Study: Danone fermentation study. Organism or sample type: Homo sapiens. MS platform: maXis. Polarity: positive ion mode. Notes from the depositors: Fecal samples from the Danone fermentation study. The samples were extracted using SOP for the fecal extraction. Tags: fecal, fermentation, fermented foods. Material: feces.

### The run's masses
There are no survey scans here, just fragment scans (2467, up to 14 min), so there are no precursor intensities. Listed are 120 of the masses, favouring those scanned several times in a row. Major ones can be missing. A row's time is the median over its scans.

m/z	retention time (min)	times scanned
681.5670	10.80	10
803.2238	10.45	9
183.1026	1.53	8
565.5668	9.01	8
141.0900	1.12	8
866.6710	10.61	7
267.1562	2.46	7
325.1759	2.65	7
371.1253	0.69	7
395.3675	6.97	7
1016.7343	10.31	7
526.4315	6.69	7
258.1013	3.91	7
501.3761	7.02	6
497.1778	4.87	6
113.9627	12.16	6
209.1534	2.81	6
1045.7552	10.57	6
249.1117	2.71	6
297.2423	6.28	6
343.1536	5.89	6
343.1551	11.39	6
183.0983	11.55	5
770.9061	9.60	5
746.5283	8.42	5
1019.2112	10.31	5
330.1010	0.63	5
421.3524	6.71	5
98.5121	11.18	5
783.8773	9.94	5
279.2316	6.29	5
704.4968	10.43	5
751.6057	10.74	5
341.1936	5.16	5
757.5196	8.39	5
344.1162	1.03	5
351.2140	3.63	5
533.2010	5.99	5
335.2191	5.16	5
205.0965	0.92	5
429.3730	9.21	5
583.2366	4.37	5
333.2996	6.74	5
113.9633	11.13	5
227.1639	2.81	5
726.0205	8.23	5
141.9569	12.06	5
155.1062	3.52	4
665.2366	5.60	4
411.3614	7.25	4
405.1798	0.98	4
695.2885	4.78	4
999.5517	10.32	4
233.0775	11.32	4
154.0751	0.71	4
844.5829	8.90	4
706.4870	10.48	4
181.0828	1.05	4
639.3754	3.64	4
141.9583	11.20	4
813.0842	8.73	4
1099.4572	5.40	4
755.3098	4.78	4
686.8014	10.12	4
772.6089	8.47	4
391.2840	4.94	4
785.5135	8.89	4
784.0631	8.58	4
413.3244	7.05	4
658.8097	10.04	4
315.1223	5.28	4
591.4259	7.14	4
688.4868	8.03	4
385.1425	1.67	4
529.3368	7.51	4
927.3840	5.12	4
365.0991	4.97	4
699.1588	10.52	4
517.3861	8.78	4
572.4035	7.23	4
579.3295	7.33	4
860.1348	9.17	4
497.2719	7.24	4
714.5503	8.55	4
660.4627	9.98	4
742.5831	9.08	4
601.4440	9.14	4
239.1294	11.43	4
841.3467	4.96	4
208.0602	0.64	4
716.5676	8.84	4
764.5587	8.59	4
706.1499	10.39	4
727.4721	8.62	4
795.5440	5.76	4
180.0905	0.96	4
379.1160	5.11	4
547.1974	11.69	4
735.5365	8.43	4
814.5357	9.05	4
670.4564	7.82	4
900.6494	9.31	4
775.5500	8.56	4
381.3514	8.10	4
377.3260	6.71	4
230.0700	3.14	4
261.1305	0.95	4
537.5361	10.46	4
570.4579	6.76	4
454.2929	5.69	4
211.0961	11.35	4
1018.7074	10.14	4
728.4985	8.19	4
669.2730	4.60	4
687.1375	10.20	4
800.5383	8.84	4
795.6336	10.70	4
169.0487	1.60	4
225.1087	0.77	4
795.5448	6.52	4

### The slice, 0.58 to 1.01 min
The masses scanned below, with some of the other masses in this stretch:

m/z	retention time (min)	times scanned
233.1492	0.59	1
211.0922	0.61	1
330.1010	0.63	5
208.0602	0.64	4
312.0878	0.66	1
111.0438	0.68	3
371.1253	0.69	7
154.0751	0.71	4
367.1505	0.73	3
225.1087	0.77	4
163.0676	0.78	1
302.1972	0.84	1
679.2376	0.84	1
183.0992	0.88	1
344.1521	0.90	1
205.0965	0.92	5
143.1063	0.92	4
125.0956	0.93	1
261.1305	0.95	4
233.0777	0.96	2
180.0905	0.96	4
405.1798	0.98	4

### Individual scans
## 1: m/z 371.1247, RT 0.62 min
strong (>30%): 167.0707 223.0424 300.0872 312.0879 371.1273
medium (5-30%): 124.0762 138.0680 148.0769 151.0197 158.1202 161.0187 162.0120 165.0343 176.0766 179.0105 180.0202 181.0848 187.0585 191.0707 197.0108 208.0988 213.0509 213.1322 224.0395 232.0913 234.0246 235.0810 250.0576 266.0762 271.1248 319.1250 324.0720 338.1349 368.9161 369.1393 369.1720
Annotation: Tentative composition C16H23N2O6S+. This scan alone may not settle the call. Estimated probability 0.74.
Peak formulas, by exact mass: 124.0762 = C7H10NO+; 161.0187 = C4H5N2O5+; 162.0120 = C9H6OS+•; 167.0707 = C9H11O3+; 181.0848 = C10H13O3+; 187.0585 = C8H11O5+; 191.0707 = C11H11O3+; 197.0108 = C5H9O6S+; 213.0509 = C8H9N2O5+; 223.0424 = C11H11O3S+; 224.0395 = C13H8N2S+•; 232.0913 = C14H16OS+•; 312.0879 = C14H18NO5S+ loss of C2H5NO; 371.1273 = precursor

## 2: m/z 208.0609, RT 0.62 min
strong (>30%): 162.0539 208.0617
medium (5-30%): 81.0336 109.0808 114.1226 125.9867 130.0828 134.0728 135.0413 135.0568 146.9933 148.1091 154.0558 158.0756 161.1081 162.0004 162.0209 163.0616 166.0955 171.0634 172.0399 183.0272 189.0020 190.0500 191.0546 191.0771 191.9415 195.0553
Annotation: C10H10NO4+; most likely C10H9NO4 as [M+H]+. No structure assigned. Estimated probability 0.80.
Peak formulas, by exact mass: 81.0336 = C5H5O+; 162.0539 = C9H8NO2+ loss of CH2O2; 163.0616 = C9H9NO2+•; 190.0500 = C10H8NO3+ loss of H2O; 208.0617 = precursor

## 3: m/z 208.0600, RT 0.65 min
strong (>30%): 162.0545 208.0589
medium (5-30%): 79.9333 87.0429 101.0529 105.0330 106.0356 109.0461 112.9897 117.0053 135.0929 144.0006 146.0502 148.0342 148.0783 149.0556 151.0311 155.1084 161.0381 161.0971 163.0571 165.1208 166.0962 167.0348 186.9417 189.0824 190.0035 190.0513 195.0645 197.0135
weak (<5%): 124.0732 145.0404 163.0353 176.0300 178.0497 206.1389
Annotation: Ion formula C10H10NO4+; adduct and structure open. Estimated probability 0.93.
Peak formulas, by exact mass: 87.0429 = C4H7O2+; 105.0330 = C7H5O+; 162.0545 = C9H8NO2+ loss of CH2O2; 178.0497 = C9H8NO3+ loss of CH2O; 208.0589 = precursor

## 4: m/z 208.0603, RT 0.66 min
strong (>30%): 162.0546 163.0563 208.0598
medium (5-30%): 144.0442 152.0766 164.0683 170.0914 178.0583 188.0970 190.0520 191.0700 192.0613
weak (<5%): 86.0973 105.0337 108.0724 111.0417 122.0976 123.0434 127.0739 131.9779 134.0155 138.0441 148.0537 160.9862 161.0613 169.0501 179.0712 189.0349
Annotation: C10H10NO4+; most likely C10H9NO4 as [M+H]+. No structure assigned. This scan alone may not settle the call. Estimated probability 0.92.
Peak formulas, by exact mass: 105.0337 = C7H5O+; 123.0434 = C7H7O2+ loss of C3H3NO2; 144.0442 = C9H6NO+ loss of CH2O2 + H2O; 162.0546 = C9H8NO2+ loss of CH2O2; 208.0598 = precursor

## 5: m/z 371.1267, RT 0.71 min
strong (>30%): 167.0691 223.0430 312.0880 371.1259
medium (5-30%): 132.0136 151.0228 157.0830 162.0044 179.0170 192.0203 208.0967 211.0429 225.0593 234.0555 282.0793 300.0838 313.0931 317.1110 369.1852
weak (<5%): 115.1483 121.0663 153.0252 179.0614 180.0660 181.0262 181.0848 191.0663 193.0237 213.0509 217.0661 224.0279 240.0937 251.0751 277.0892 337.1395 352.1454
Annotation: C16H23N2O6S+; most likely C16H22N2O6S as [M+H]+. No structure assigned. This scan alone may not settle the call. Estimated probability 0.82.
Peak formulas, by exact mass: 115.1483 = C8H19+; 151.0228 = C4H7O6+; 167.0691 = C9H11O3+; 180.0660 = C9H10NO3+; 181.0262 = C4H9N2O4S+; 181.0848 = C10H13O3+; 191.0663 = C6H11N2O5+; 193.0237 = C8H5N2O4+; 208.0967 = C11H14NO3+; 211.0429 = C10H11O3S+; 213.0509 = C8H9N2O5+; 223.0430 = C11H11O3S+; 225.0593 = C14H11NS+•; 234.0555 = C15H8NO2+; 277.0892 = C15H17O3S+ loss of CH6N2O3; 282.0793 = C13H16NO4S+ loss of C3H7NO2; 312.0880 = C14H18NO5S+ loss of C2H5NO; 317.1110 = C16H17N2O5+; 337.1395 = C16H21N2O6+ loss of H2S; 371.1259 = precursor

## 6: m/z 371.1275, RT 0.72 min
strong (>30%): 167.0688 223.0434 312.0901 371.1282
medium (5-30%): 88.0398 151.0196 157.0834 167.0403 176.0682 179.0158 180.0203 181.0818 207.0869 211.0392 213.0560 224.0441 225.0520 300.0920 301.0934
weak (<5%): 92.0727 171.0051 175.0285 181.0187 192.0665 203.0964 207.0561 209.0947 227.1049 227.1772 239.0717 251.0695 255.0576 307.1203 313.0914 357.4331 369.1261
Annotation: C16H23N2O6S+; most likely C16H22N2O6S as [M+H]+. No structure assigned. Estimated probability 0.83.
Peak formulas, by exact mass: 88.0398 = C3H6NO2+; 179.0158 = C9H7O2S+; 181.0818 = C5H13N2O5+; 207.0869 = C8H15O6+; 211.0392 = C13H7O3+; 223.0434 = C14H9NS+•; 239.0717 = C12H15O3S+; 255.0576 = C14H11N2OS+; 300.0920 = C16H16N2O2S+•; 312.0901 = C14H18NO5S+ loss of C2H5NO; 371.1282 = precursor

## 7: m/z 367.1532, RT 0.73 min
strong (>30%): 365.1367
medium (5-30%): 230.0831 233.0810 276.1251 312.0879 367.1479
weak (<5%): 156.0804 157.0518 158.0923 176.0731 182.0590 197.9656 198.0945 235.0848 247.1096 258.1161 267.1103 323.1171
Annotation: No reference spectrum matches. Tentative formulas, best first: C14H27N2O7S+ 0.09.

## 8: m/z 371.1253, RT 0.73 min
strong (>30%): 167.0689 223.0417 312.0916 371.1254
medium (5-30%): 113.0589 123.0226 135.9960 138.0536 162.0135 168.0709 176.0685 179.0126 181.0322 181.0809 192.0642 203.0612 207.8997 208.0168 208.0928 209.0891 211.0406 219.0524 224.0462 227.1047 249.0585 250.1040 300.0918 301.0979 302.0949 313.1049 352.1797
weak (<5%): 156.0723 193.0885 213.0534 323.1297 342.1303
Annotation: C16H23N2O6S+; most likely C16H22N2O6S as [M+H]+. No structure assigned. Estimated probability 0.83.
Peak formulas, by exact mass: 113.0589 = C6H9O2+; 138.0536 = C7H8NO2+; 162.0135 = C9H6OS+•; 167.0689 = C9H11O3+; 181.0322 = C9H9O2S+; 181.0809 = C5H13N2O5+; 192.0642 = C10H10NO3+; 193.0885 = C8H17O3S+; 211.0406 = C10H11O3S+; 223.0417 = C11H11O3S+; 249.0585 = C13H13O3S+; 300.0918 = C16H16N2O2S+•; 371.1254 = precursor

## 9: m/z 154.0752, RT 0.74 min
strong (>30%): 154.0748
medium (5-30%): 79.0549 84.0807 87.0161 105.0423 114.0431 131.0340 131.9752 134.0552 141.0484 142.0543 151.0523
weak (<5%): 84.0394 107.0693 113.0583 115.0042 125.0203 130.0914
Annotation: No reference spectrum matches. No confident formula. Fragments with one fitting formula: 84.0807 C5H10N+, 79.0549 C6H7+. Commonly read as 84.0807 (lysine or pipecolate immonium), though other structures fit.

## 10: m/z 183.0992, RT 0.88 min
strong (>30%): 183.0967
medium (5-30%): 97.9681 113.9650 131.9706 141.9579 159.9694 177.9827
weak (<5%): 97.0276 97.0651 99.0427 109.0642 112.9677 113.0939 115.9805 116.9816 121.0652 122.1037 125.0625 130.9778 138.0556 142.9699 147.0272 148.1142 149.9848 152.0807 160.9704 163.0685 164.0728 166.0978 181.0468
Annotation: Reads as inorganic or metal-containing ion. Estimated probability 0.80.

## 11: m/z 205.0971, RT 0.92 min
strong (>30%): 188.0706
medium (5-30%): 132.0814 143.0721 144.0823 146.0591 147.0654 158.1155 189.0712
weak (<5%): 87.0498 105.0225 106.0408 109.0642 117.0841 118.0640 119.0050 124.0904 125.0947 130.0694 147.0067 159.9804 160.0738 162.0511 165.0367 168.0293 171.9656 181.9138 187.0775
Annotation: [M+H]+ of C11H12N2O2, probably Tryptophan, NC(Cc1c[nH]c2ccccc12)C(=O)O. Estimated probability 0.79. Class: Indoles and derivatives. This scan alone may not settle the call.
Peak formulas, by exact mass: 132.0814 = C9H10N+ loss of C2H3NO2; 146.0591 = C9H8NO+ loss of C2H5NO; 188.0706 = C11H10NO2+ loss of NH3
Ranked candidates for C11H12N2O2 [M+H]+: Tryptophan, NC(Cc1c[nH]c2ccccc12)C(=O)O (79%); none of these (21%)

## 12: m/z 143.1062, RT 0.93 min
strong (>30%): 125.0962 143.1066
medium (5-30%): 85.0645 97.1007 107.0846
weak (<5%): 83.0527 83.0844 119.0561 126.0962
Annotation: C8H15O2+; most likely C8H14O2 as [M+H]+. No structure assigned. Estimated probability 0.95. Class: Lactones.
Peak formulas, by exact mass: 83.0844 = C6H11+ loss of C2H4O2; 85.0645 = C5H9O+ loss of C3H6O; 97.1007 = C7H13+ loss of CH2O2; 107.0846 = C8H11+ loss of 2 H2O; 125.0962 = C8H13O+ loss of H2O; 143.1066 = precursor
Ranked candidates for C8H14O2 [M+H]+: CCCC1CCCC(=O)O1 (38%); gamma-Octanolactone, CCCCC1CCC(=O)O1 (12%); none of these (50%)

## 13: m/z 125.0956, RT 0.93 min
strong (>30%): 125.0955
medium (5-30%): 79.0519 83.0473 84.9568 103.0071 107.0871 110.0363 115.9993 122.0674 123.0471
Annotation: Ion formula C8H13O+; adduct and structure open. This scan alone may not settle the call.

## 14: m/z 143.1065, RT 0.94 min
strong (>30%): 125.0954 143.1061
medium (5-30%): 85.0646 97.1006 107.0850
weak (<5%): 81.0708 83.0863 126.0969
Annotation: C8H15O2+; most likely C8H14O2 as [M+H]+. No structure assigned. Estimated probability 0.78.
Peak formulas, by exact mass: 85.0646 = C5H9O+ loss of C3H6O; 97.1006 = C7H13+ loss of CH2O2; 107.0850 = C8H11+ loss of 2 H2O; 125.0954 = C8H13O+ loss of H2O; 143.1061 = precursor

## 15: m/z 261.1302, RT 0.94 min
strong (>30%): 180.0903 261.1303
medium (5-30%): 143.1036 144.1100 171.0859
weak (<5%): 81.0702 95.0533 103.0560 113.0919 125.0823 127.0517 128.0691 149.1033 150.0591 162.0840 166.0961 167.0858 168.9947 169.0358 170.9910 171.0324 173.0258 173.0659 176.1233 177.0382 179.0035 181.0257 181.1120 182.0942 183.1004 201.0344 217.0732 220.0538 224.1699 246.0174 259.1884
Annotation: Tentative composition C10H22NaO6+. Another ion of the same compound would help confirm this.

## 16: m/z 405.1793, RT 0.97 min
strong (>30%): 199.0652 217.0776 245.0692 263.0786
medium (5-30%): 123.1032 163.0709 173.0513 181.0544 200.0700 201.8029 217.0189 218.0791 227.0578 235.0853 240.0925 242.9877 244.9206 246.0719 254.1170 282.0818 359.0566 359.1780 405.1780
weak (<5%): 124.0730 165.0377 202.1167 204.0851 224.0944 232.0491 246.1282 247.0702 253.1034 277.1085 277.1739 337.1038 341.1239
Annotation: Tentative composition C24H25N2O4+. This scan alone may not settle the call.

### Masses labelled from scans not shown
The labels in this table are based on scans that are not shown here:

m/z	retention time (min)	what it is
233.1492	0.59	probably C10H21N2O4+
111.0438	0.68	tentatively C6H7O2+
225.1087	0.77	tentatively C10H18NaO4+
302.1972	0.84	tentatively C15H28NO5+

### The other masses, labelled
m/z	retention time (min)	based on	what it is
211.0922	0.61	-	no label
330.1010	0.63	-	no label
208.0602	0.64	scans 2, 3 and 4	probably C10H9NO4 [M+H]+
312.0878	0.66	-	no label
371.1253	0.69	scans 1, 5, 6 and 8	probably C16H22N2O6S [M+H]+
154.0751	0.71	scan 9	no label
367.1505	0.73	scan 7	no label
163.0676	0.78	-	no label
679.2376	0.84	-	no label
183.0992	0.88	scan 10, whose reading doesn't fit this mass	no label
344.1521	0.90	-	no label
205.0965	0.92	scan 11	likely Tryptophan, C11H12N2O2 [M+H]+
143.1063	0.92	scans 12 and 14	probably C8H14O2 [M+H]+
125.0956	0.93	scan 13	probably C8H13O+
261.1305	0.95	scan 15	tentatively C10H22NaO6+
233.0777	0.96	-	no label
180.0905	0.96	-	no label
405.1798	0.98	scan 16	tentatively C24H25N2O4+